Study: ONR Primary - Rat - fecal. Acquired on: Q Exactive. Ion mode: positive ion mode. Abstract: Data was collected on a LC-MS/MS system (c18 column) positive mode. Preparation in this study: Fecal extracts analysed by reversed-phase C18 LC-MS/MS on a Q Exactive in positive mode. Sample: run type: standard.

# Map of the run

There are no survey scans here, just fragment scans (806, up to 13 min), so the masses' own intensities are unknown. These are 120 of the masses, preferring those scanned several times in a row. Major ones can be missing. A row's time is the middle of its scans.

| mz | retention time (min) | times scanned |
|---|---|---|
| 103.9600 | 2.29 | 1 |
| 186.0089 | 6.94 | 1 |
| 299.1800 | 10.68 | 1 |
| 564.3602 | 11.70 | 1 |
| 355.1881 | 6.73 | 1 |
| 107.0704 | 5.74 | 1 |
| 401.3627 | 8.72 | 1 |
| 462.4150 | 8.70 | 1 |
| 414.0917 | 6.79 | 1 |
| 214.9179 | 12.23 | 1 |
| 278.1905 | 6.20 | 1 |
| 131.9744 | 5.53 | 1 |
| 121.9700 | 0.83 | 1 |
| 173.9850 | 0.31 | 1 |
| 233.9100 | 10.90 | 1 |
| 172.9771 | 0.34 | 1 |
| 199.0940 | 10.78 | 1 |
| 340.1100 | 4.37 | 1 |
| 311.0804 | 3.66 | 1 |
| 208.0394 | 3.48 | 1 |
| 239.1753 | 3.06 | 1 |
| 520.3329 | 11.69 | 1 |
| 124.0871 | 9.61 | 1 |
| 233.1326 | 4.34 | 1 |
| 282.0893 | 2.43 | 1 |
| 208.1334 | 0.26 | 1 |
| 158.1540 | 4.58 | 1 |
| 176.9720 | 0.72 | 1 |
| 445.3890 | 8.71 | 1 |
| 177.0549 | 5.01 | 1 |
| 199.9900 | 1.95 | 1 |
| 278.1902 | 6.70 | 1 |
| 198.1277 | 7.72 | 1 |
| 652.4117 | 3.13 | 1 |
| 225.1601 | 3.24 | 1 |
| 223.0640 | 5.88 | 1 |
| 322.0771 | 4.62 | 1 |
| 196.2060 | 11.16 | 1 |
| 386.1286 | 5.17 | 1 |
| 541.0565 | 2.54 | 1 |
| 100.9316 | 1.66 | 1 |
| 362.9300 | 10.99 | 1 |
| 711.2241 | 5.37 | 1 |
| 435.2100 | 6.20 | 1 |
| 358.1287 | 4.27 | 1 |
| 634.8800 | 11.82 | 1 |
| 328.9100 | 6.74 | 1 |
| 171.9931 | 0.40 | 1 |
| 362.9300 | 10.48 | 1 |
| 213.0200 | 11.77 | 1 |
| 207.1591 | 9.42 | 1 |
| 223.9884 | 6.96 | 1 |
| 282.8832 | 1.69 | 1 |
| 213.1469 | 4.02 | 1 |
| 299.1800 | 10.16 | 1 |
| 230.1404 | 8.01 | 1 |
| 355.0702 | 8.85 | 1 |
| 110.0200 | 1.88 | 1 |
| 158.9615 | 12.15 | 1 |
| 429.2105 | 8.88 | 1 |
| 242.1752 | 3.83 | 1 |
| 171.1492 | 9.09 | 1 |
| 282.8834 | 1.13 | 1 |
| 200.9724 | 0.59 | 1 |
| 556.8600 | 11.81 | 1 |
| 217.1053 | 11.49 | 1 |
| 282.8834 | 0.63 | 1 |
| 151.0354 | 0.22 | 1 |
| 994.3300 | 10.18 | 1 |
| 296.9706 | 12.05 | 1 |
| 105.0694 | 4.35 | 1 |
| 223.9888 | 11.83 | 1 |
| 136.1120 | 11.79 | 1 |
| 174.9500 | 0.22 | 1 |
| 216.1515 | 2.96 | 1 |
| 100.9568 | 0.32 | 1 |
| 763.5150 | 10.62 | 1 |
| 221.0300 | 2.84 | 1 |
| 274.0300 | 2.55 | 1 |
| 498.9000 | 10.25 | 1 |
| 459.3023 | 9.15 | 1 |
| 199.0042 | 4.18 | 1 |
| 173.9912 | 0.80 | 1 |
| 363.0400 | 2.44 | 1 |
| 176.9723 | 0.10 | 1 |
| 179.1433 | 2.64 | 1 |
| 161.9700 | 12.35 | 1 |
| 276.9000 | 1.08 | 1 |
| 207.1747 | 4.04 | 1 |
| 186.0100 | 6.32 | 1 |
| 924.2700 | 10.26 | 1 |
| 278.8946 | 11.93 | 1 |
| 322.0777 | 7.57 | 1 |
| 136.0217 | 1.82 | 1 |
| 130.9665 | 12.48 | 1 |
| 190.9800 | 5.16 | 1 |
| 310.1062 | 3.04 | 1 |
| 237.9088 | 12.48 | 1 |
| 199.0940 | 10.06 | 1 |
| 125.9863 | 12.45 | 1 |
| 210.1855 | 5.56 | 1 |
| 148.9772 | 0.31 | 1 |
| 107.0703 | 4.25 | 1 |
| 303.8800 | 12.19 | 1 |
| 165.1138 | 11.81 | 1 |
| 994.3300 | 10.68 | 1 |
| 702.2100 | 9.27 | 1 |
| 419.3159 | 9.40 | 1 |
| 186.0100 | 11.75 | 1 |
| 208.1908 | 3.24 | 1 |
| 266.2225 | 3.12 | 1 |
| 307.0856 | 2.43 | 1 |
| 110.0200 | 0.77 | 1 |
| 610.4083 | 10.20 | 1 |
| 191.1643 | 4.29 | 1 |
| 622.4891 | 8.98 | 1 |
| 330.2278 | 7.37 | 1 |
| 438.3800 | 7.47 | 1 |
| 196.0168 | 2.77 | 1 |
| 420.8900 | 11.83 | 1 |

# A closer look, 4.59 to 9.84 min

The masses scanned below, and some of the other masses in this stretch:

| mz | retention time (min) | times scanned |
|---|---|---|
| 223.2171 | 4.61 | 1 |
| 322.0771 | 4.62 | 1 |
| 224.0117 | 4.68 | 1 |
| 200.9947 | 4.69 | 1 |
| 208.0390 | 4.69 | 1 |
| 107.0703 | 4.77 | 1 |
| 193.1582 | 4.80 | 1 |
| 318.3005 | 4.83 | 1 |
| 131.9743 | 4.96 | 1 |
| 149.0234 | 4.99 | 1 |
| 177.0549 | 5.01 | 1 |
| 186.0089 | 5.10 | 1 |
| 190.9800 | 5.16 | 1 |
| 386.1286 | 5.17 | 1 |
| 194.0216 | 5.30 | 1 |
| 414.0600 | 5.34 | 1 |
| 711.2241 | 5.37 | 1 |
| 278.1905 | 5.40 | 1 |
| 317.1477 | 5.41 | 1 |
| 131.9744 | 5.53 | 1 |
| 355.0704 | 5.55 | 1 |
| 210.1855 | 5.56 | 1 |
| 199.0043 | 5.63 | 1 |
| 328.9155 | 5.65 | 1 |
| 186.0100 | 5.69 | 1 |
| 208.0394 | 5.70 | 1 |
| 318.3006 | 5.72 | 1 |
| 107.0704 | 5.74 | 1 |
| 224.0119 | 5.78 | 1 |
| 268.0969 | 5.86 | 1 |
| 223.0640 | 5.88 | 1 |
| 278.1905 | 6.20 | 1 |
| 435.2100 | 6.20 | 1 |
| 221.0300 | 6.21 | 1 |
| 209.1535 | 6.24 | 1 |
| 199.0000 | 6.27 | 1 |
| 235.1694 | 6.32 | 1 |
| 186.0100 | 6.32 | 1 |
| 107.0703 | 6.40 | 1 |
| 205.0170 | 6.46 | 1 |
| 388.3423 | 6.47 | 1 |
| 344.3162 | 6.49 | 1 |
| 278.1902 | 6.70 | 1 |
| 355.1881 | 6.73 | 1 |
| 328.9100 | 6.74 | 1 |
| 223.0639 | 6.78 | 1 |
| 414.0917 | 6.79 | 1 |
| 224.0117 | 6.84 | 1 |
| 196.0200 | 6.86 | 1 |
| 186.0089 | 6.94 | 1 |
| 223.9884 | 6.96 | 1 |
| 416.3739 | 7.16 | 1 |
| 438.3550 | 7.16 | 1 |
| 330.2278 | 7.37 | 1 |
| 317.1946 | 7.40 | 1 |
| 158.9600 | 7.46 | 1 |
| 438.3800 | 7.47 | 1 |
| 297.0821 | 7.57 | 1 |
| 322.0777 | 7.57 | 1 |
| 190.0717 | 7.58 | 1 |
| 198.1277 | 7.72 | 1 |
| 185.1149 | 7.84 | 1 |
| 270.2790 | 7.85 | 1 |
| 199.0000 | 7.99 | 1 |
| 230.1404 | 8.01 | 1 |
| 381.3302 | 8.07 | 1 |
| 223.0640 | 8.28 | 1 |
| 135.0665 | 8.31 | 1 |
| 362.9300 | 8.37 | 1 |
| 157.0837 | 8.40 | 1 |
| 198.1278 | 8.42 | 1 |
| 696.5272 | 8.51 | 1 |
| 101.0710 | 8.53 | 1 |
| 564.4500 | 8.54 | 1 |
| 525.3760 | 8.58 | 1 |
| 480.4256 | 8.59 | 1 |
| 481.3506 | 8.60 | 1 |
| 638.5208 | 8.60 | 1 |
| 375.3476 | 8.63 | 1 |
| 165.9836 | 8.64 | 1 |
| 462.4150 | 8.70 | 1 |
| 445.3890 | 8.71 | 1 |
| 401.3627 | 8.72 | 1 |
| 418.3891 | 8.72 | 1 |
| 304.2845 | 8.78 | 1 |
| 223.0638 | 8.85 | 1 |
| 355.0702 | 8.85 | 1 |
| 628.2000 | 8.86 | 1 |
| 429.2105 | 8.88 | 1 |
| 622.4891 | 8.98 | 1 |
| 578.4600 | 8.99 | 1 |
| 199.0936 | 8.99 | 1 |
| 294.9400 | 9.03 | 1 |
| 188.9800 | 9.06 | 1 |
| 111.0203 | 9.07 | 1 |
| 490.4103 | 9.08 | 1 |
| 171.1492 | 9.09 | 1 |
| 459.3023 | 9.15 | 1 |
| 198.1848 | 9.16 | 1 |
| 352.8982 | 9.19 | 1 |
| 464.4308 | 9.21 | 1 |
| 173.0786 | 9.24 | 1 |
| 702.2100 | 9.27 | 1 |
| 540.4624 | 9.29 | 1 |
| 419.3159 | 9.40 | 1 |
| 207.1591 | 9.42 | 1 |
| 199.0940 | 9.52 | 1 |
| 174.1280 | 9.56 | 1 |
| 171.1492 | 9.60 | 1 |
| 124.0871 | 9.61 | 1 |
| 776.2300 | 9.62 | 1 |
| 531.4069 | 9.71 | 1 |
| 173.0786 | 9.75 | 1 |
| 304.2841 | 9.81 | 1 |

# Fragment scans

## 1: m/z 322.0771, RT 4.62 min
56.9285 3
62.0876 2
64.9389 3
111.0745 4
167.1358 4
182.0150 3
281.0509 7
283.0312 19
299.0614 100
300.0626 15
Likely siloxane background ion. (p = 0.95)

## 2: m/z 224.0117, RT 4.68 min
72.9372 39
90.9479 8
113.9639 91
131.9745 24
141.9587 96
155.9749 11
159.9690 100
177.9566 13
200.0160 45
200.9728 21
Likely inorganic or metal-containing ion. (p = 0.80)

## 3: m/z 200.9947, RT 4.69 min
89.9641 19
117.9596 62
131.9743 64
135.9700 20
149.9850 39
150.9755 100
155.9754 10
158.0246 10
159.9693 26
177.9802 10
Likely inorganic or metal-containing ion. (p = 0.80)

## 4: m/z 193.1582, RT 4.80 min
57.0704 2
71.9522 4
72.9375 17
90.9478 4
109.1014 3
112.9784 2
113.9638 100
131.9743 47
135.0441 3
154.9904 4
Tentative composition C13H21O+. This scan alone may not settle the call. Some main peaks are unassigned, so the spectrum may be mixed.

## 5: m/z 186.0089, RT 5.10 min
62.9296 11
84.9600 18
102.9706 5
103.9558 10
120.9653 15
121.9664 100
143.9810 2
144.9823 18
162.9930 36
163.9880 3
Likely inorganic or metal-containing ion. (p = 0.80)

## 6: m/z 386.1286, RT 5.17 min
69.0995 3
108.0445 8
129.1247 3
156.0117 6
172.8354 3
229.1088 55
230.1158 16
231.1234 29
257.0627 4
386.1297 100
C18H20N5O3S+; most likely C18H19N5O3S as [M+H]+. No structure assigned. (p = 0.98). Class: Benzene and substituted derivatives.
Chance of each structure for C18H19N5O3S [M+H]+:
  Nc1ccc(S(=O)(=O)Nc2nc3ccccc3nc2N2CCOCC2)cc1 11%
  something else 89%
Peak assignments:
  108.0445 = C6H6NO+
  156.0117 = C6H6NO2S+
  229.1088 = C12H13N4O+
  230.1158 = C12H14N4O+•
  231.1234 = C12H15N4O+
  257.0627 = C15H13O2S+
  386.1297 = precursor

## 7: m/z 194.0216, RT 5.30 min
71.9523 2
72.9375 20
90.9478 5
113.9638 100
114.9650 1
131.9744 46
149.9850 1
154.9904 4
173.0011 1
Likely inorganic or metal-containing ion. (p = 0.80)

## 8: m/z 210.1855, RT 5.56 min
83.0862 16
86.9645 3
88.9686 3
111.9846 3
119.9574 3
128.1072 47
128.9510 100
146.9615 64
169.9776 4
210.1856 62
Likely inorganic or metal-containing ion. (p = 0.80)

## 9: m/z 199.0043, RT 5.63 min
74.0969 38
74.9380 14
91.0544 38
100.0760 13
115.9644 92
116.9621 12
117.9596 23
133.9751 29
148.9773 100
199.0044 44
Likely inorganic or metal-containing ion. (p = 0.80)

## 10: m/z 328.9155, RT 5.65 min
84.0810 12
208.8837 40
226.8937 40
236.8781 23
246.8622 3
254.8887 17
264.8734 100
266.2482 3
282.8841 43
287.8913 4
Likely inorganic or metal-containing ion. (p = 0.80)

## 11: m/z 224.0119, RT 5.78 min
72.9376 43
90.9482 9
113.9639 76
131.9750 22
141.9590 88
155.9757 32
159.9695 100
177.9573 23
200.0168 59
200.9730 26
Likely inorganic or metal-containing ion. (p = 0.80)

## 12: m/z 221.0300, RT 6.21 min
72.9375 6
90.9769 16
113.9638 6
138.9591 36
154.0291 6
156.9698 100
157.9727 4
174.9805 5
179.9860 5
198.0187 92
Likely inorganic or metal-containing ion. (p = 0.80)

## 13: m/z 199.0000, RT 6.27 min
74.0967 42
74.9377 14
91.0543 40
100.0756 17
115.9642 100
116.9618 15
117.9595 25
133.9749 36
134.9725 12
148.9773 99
Likely inorganic or metal-containing ion. (p = 0.80)

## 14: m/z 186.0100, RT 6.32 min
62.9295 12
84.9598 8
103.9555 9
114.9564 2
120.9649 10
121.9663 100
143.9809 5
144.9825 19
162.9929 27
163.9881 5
Likely inorganic or metal-containing ion. (p = 0.80)

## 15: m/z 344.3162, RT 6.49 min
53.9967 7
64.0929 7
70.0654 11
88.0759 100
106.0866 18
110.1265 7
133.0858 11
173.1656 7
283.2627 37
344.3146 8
[M+H]+ of C20H41NO3; a weak lead is N,N-bis(2-hydroxyethyl)hexadecanamide, CCCCCCCCCCCCCCCC(=O)N(CCO)CCO or something close to it. (p = 0.63). Class: Fatty Acyls.
Peak assignments:
  53.9967 = C2NO+
  70.0654 = C4H8N+
  88.0759 = C4H10NO+
  106.0866 = C4H12NO2+
  283.2627 = C18H35O2+ (C2H7NO lost)
  344.3146 = precursor

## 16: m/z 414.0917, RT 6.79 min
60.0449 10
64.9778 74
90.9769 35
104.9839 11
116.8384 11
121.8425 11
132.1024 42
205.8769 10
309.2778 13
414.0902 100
No confident formula. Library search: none.

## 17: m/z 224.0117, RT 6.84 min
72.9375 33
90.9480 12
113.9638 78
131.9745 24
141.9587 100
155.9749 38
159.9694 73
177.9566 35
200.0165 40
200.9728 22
Likely inorganic or metal-containing ion. (p = 0.80)

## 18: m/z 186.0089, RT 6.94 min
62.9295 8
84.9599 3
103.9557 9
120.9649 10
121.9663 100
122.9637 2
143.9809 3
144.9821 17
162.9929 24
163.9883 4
Likely inorganic or metal-containing ion. (p = 0.80)

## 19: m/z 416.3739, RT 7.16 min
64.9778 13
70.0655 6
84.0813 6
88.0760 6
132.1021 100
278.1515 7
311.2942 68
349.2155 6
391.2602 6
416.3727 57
[M+H]+ of C24H49NO4; a weak lead is CCCCCCCCCCCCCCCCCC(=O)OCCN(CCO)CCO or something close to it. (p = 0.62).
Peak assignments:
  70.0655 = C4H8N+
  84.0813 = C5H10N+
  88.0760 = C4H10NO+
  132.1021 = C6H14NO2+
  311.2942 = C20H39O2+
  416.3727 = precursor

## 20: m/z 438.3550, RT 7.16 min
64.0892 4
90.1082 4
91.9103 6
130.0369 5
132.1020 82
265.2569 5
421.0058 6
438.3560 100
Comes out with scan 19, and the two masses fit one molecule, C24H49NO4, as [M+H]+ there and [M+Na]+ here. [M+Na]+ of C24H49NO4; a weak lead is CCCCCCCCCCCCCCCCCC(=O)OCCN(CCO)CCO or something close to it. (p = 0.57).
Peak assignments:
  132.1020 = C6H14NO2+
  438.3560 = precursor

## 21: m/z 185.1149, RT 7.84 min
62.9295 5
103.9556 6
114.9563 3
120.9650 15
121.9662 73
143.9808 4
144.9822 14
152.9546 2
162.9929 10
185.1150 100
Likely inorganic or metal-containing ion. (p = 0.80)

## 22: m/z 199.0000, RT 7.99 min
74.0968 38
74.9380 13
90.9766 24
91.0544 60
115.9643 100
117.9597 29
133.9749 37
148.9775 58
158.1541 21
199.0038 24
Likely inorganic or metal-containing ion. (p = 0.80)

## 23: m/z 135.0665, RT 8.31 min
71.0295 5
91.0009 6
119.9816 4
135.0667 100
Tentative composition C6H7N4+.

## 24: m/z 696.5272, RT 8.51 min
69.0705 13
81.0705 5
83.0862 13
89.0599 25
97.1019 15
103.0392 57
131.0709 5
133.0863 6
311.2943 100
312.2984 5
C36H74NO11+; most likely C36H70O11 as [M+NH4]+. No structure assigned. (p = 0.92).
Chance of each structure for C36H70O11 [M+NH4]+:
  CCCCCCCCCCCCCCCCCC(=O)OCCOCCOCCOCCOCCOCCOCCOCCC(=O)OC 12%
  CCCCCCCCCCCCCCCCCC(=O)OCCOCCOCCOCCOCCOCCOCCOCC(=O)OCC (in silico) 3%
  something else 85%
Peak assignments:
  69.0705 = C5H9+
  81.0705 = C6H9+
  83.0862 = C6H11+
  89.0599 = C4H9O2+
  97.1019 = C7H13+
  103.0392 = C4H7O3+
  131.0709 = C6H11O3+
  133.0863 = C6H13O3+
  311.2943 = C20H39O2+

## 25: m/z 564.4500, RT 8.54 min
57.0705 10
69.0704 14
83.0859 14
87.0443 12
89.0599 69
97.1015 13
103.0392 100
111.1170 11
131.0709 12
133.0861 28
No confident formula. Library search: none.

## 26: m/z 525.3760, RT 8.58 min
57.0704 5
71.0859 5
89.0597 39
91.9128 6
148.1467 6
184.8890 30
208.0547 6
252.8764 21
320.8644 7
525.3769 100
No confident formula. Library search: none.

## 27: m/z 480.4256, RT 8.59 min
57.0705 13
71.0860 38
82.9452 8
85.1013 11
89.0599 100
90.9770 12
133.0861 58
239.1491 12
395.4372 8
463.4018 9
C26H58NO6+; most likely C26H54O6 as [M+NH4]+. No structure assigned. (p = 0.94). Class: Organooxygen compounds.
Chance of each structure for C26H54O6 [M+NH4]+:
  2-[2-[2-[2-(2-hexadecoxyethoxy)ethoxy]ethoxy]ethoxy]ethanol, CCCCCCCCCCCCCCCCOCCOCCOCCOCCOCCO 48%
  something else 52%
Peak assignments:
  57.0705 = C4H9+
  71.0860 = C5H11+
  85.1013 = C6H13+
  239.1491 = C10H23O6+
  463.4018 = C26H55O6+ (NH3 lost)

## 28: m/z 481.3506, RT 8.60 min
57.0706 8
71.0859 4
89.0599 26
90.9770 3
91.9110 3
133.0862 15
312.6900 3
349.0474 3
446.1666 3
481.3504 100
Tentative formulas, best first: C26H50NaO6+ 0.10. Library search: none.

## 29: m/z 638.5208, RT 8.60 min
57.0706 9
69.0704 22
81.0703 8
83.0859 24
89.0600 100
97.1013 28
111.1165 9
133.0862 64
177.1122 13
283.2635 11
[M+NH4]+ of C34H68O9; a weak lead is CCCCCCCCC=CCCCCCCCCOCCOCCOCCOCCOCCOCCOCCOCCO or something close to it. (p = 0.51).
Peak assignments:
  57.0706 = C4H9+
  69.0704 = C5H9+
  81.0703 = C6H9+
  83.0859 = C6H11+
  97.1013 = C7H13+
  111.1165 = C8H15+
  283.2635 = C18H35O2+

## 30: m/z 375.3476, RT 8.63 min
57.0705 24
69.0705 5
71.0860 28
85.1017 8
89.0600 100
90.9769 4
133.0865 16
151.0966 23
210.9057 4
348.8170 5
[M+H]+ of C22H46O4; a weak lead is 1-[2-[2-(2-butoxyethoxy)ethoxy]ethoxy]dodecane, CCCCCCCCCCCCOCCOCCOCCOCCCC or something close to it. (p = 0.60).
Peak assignments:
  57.0705 = C4H9+
  69.0705 = C5H9+
  71.0860 = C5H11+
  85.1017 = C6H13+
  151.0966 = C6H15O4+

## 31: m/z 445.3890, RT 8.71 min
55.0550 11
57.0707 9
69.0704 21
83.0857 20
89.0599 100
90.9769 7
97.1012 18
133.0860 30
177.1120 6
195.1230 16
[M+H]+ of C26H52O5; a weak lead is 2-[2-[2-(2-octadec-9-enoxyethoxy)ethoxy]ethoxy]ethanol, CCCCCCCCC=CCCCCCCCCOCCOCCOCCOCCO or something close to it. (p = 0.58).
Peak assignments:
  55.0550 = C4H7+
  57.0707 = C4H9+
  69.0704 = C5H9+
  83.0857 = C6H11+
  97.1012 = C7H13+
  195.1230 = C8H19O5+

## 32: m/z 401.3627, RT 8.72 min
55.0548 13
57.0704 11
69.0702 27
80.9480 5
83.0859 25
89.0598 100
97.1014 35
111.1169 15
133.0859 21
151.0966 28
C24H49O4+; most likely C24H48O4 as [M+H]+. No structure assigned. (p = 0.98).
Chance of each structure for C24H48O4 [M+H]+:
  2-[2-[2-[(Z)-octadec-9-enoxy]ethoxy]ethoxy]ethanol, CCCCCCCCC=CCCCCCCCCOCCOCCOCCO 47%
  something else 53%
Peak assignments:
  55.0548 = C4H7+
  57.0704 = C4H9+
  69.0702 = C5H9+
  83.0859 = C6H11+
  97.1014 = C7H13+
  111.1169 = C8H15+
  151.0966 = C6H15O4+

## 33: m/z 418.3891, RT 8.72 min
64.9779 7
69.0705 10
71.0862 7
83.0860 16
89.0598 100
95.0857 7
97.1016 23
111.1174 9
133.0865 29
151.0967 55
Comes out with scan 32, and the two masses fit one molecule, C24H48O4, as [M+H]+ there and [M+NH4]+ here. That would make the ion C24H52NO4+.
Chance of each structure for C24H48O4 [M+NH4]+:
  2-[2-[2-[(Z)-octadec-9-enoxy]ethoxy]ethoxy]ethanol, CCCCCCCCC=CCCCCCCCCOCCOCCOCCO 44%
  something else 56%
Peak assignments:
  69.0705 = C5H9+
  71.0862 = C5H11+
  83.0860 = C6H11+
  95.0857 = C7H11+
  97.1016 = C7H13+
  111.1174 = C8H15+
  151.0967 = C6H15O4+

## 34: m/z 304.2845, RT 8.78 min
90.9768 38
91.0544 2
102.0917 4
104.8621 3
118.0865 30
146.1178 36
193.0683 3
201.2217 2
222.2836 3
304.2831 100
No confident formula. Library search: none.

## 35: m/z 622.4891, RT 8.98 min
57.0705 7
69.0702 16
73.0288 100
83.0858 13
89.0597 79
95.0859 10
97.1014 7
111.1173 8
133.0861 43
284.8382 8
Tentative formulas, best first: C33H68NO9+ 0.77. Top candidate: [M+NH4]+ of C33H64O9. Under C33H68NO9+: assigned product ions: 111.1173 C8H15+, 97.1014 C7H13+, 95.0859 C7H11+, 83.0858 C6H11+, 73.0288 C3H5O2+, 69.0702 C5H9+, 57.0705 C4H9+. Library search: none.

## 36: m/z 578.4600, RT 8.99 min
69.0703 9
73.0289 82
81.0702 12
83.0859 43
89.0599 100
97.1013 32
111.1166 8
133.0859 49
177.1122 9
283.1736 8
No confident formula. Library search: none.

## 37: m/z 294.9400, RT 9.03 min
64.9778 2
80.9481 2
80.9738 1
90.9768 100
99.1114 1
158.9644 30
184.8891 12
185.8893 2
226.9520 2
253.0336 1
Likely salt cluster ion. (p = 0.80)

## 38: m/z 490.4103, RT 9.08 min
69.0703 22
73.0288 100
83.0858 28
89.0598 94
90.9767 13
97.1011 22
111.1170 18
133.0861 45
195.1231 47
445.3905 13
Precursor loses CH3NO to 445.3905. Tentative formulas, best first: C27H56NO6+ 0.83. Top candidate: [M+NH4]+ of C27H52O6. Under C27H56NO6+: assigned ions: 445.3905 C26H53O5+, 195.1231 C8H19O5+, 111.1170 C8H15+, 97.1011 C7H13+, 83.0858 C6H11+, 73.0288 C3H5O2+, 69.0703 C5H9+. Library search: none.

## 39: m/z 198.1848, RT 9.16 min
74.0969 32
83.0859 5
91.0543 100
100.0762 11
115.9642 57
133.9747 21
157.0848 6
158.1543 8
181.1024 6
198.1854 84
Tentative composition C12H24NO+. (p = 0.90).
Peak assignments:
  74.0969 = C4H12N+
  83.0859 = C6H11+
  91.0543 = C7H7+
  100.0762 = C5H10NO+ (C7H14 lost)
  158.1543 = C9H20NO+ (C3H4 lost)
  198.1854 = precursor

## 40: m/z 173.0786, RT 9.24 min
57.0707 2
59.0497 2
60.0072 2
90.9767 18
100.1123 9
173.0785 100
No confident formula. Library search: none.

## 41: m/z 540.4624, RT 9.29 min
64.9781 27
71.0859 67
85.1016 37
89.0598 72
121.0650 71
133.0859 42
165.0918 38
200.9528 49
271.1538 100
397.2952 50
C32H62NO5+; most likely C32H58O5 as [M+NH4]+. No structure assigned. (p = 0.96).
Peak assignments:
  71.0859 = C5H11+
  85.1016 = C6H13+
  121.0650 = C8H9O+
  165.0918 = C10H13O2+
  271.1538 = C14H23O5+
  397.2952 = C23H41O5+

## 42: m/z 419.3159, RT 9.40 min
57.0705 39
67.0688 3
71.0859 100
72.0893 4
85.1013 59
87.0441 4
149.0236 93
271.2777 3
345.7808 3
Level 4: C26H42O4 | [M+H]+.
Peak assignments:
  57.0705 = C4H9+
  71.0859 = C5H11+
  85.1013 = C6H13+
  87.0441 = C4H7O2+
  149.0236 = C8H5O3+

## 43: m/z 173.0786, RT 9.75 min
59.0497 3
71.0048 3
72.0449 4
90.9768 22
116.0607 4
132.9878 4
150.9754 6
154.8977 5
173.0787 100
No confident formula. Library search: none.

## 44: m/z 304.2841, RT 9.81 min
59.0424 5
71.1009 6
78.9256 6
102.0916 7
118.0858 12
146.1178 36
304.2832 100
C17H38NO3+; most likely C17H37NO3 as [M+H]+. No structure assigned. (p = 0.89).
Chance of each structure for C17H37NO3 [M+H]+:
  2-[3-decoxypropyl(2-hydroxyethyl)amino]ethanol, CCCCCCCCCCOCCCN(CCO)CCO 35%
  2-[2-hydroxyethyl-[3-(8-methylnonoxy)propyl]amino]ethanol, CC(C)CCCCCCCOCCCN(CCO)CCO 9%
  something else 56%
Peak assignments:
  102.0916 = C5H12NO+
  118.0858 = C5H12NO2+
  146.1178 = C7H16NO2+
  304.2832 = precursor

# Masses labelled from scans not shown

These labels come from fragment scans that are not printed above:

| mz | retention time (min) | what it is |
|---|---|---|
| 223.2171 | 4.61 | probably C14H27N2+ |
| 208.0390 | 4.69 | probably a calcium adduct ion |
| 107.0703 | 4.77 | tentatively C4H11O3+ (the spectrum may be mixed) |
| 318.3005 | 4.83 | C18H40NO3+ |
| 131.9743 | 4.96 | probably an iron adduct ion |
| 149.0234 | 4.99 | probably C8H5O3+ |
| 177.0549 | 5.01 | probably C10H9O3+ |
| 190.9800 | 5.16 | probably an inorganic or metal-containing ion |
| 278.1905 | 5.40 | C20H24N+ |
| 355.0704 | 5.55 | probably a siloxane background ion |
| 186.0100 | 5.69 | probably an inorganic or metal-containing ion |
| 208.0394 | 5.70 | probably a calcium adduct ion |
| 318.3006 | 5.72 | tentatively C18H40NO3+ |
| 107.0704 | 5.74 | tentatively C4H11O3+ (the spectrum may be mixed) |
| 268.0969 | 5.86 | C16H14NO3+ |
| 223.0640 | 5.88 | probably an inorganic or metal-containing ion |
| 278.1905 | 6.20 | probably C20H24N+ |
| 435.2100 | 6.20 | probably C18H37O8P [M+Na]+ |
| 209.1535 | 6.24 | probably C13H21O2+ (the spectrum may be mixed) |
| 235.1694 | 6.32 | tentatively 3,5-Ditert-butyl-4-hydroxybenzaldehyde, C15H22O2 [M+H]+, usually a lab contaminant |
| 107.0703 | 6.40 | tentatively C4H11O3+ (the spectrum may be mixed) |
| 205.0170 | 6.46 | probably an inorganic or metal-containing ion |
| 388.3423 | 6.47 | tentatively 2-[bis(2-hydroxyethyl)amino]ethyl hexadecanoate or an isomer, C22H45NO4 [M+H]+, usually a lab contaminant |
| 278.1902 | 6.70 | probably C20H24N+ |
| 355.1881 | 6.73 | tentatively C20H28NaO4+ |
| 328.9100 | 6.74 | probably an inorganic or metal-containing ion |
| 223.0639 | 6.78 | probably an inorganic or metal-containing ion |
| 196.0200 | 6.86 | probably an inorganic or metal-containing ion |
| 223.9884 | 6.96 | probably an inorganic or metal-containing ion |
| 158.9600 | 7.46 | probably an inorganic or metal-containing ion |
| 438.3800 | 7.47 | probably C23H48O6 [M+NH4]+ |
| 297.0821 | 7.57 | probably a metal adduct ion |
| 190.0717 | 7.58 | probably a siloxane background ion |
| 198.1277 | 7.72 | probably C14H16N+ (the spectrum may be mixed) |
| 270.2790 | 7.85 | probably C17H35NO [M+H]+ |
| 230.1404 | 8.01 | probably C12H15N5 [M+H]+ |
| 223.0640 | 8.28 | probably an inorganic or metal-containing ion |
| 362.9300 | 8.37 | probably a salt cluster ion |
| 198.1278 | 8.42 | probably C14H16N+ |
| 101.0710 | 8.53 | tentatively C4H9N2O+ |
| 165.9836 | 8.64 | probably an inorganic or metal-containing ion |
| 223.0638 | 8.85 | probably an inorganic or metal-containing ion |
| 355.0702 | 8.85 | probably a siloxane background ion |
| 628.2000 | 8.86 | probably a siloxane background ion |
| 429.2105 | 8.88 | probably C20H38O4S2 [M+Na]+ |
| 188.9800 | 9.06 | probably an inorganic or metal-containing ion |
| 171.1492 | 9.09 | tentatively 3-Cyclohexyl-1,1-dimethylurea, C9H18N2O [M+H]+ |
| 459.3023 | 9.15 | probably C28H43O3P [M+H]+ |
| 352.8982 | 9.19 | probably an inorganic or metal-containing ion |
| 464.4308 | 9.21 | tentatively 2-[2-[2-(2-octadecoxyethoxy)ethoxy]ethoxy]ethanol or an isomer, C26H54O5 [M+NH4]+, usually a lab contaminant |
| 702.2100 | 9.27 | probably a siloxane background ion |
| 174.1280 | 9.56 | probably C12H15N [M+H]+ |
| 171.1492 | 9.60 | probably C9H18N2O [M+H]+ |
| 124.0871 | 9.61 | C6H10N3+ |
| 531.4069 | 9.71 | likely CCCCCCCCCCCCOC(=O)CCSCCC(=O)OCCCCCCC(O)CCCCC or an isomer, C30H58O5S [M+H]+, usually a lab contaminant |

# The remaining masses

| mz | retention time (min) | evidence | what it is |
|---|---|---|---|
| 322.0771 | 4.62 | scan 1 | probably a siloxane background ion |
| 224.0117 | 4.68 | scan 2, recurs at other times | probably an inorganic or metal-containing ion (perhaps background, or a peak's tail) |
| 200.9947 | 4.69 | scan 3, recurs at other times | probably an inorganic or metal-containing ion (perhaps background, or a peak's tail) |
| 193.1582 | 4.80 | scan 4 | tentatively C13H21O+ (the spectrum may be mixed) |
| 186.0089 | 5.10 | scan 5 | probably an inorganic or metal-containing ion |
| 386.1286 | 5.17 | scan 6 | probably C18H19N5O3S [M+H]+ |
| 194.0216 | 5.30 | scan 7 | probably an inorganic or metal-containing ion |
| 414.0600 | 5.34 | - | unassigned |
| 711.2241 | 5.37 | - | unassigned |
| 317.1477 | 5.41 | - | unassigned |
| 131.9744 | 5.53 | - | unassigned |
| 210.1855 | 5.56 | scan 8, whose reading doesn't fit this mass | unassigned |
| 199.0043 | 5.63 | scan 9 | probably an inorganic or metal-containing ion |
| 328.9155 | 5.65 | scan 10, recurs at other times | probably an inorganic or metal-containing ion (perhaps background, or a peak's tail) |
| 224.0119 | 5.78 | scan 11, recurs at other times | probably an inorganic or metal-containing ion (perhaps background, or a peak's tail) |
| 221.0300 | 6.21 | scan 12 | probably an inorganic or metal-containing ion |
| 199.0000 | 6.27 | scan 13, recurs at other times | probably an inorganic or metal-containing ion (perhaps background, or a peak's tail) |
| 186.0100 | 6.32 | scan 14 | probably an inorganic or metal-containing ion |
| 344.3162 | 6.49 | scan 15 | tentatively N,N-bis(2-hydroxyethyl)hexadecanamide or an isomer, C20H41NO3 [M+H]+, usually a lab contaminant |
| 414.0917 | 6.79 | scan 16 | unassigned |
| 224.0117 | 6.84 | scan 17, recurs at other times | probably an inorganic or metal-containing ion (perhaps background, or a peak's tail) |
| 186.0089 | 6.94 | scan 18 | probably an inorganic or metal-containing ion |
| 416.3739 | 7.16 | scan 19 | tentatively CCCCCCCCCCCCCCCCCC(=O)OCCN(CCO)CCO or an isomer, C24H49NO4 [M+H]+, usually a lab contaminant |
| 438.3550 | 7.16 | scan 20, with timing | probably [M+Na]+ of the molecule that gives 416.3739 (tentatively CCCCCCCCCCCCCCCCCC(=O)OCCN(CCO)CCO or an isomer), usually a lab contaminant |
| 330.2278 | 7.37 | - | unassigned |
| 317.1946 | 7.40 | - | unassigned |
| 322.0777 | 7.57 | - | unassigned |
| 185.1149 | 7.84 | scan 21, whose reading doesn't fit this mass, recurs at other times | unassigned (perhaps background, or a peak's tail) |
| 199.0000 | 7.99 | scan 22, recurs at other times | probably an inorganic or metal-containing ion (perhaps background, or a peak's tail) |
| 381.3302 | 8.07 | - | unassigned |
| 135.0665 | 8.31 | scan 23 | tentatively C6H7N4+ |
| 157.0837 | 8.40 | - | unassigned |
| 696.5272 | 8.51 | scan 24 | probably C36H70O11 [M+NH4]+ |
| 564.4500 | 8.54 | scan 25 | unassigned |
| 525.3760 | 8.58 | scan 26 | unassigned |
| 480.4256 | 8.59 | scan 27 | probably C26H54O6 [M+NH4]+ |
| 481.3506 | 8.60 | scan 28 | unassigned |
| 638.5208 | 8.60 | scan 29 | tentatively CCCCCCCCC=CCCCCCCCCOCCOCCOCCOCCOCCOCCOCCOCCO or an isomer, C34H68O9 [M+NH4]+, usually a lab contaminant |
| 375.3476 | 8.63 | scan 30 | tentatively 1-[2-[2-(2-butoxyethoxy)ethoxy]ethoxy]dodecane or an isomer, C22H46O4 [M+H]+, usually a lab contaminant |
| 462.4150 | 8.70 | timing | probably [M+NH4]+ of the molecule that gives 445.3890 (C26H52O5), usually a lab contaminant |
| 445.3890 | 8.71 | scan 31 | tentatively 2-[2-[2-(2-octadec-9-enoxyethoxy)ethoxy]ethoxy]ethanol or an isomer, C26H52O5 [M+H]+, usually a lab contaminant |
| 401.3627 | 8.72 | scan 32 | probably C24H48O4 [M+H]+ |
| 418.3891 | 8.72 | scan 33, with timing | probably [M+NH4]+ of the molecule that gives 401.3627 (C24H48O4) |
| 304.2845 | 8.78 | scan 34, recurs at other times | unassigned (perhaps background, or a peak's tail) |
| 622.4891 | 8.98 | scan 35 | unassigned |
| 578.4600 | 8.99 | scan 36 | unassigned |
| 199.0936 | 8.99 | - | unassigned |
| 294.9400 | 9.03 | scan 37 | probably a salt cluster ion |
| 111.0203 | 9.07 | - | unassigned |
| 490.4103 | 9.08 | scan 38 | unassigned |
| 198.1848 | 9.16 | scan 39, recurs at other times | tentatively C12H24NO+ (perhaps background, or a peak's tail) |
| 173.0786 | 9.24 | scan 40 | unassigned |
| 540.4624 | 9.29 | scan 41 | probably C32H58O5 [M+NH4]+ |
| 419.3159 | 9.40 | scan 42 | probably C26H42O4 [M+H]+ |
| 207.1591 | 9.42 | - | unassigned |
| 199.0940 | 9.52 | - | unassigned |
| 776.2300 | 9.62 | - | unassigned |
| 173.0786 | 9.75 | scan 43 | unassigned |
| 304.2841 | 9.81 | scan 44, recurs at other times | probably C17H37NO3 [M+H]+ (perhaps background, or a peak's tail) |

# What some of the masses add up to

- At 7.16 min, 2 masses probably come from one molecule, tentatively CCCCCCCCCCCCCCCCCC(=O)OCCN(CCO)CCO or an isomer (C24H49NO4), usually a lab contaminant: 416.3739 [M+H]+ and 438.3550 [M+Na]+.
- At 8.71 min, 2 masses probably come from one molecule, tentatively 2-[2-[2-(2-octadec-9-enoxyethoxy)ethoxy]ethoxy]ethanol or an isomer (C26H52O5), usually a lab contaminant: 445.3890 [M+H]+ and 462.4150 [M+NH4]+.
- At 8.72 min, 2 masses probably come from one molecule, C24H48O4: 401.3627 [M+H]+ and 418.3891 [M+NH4]+.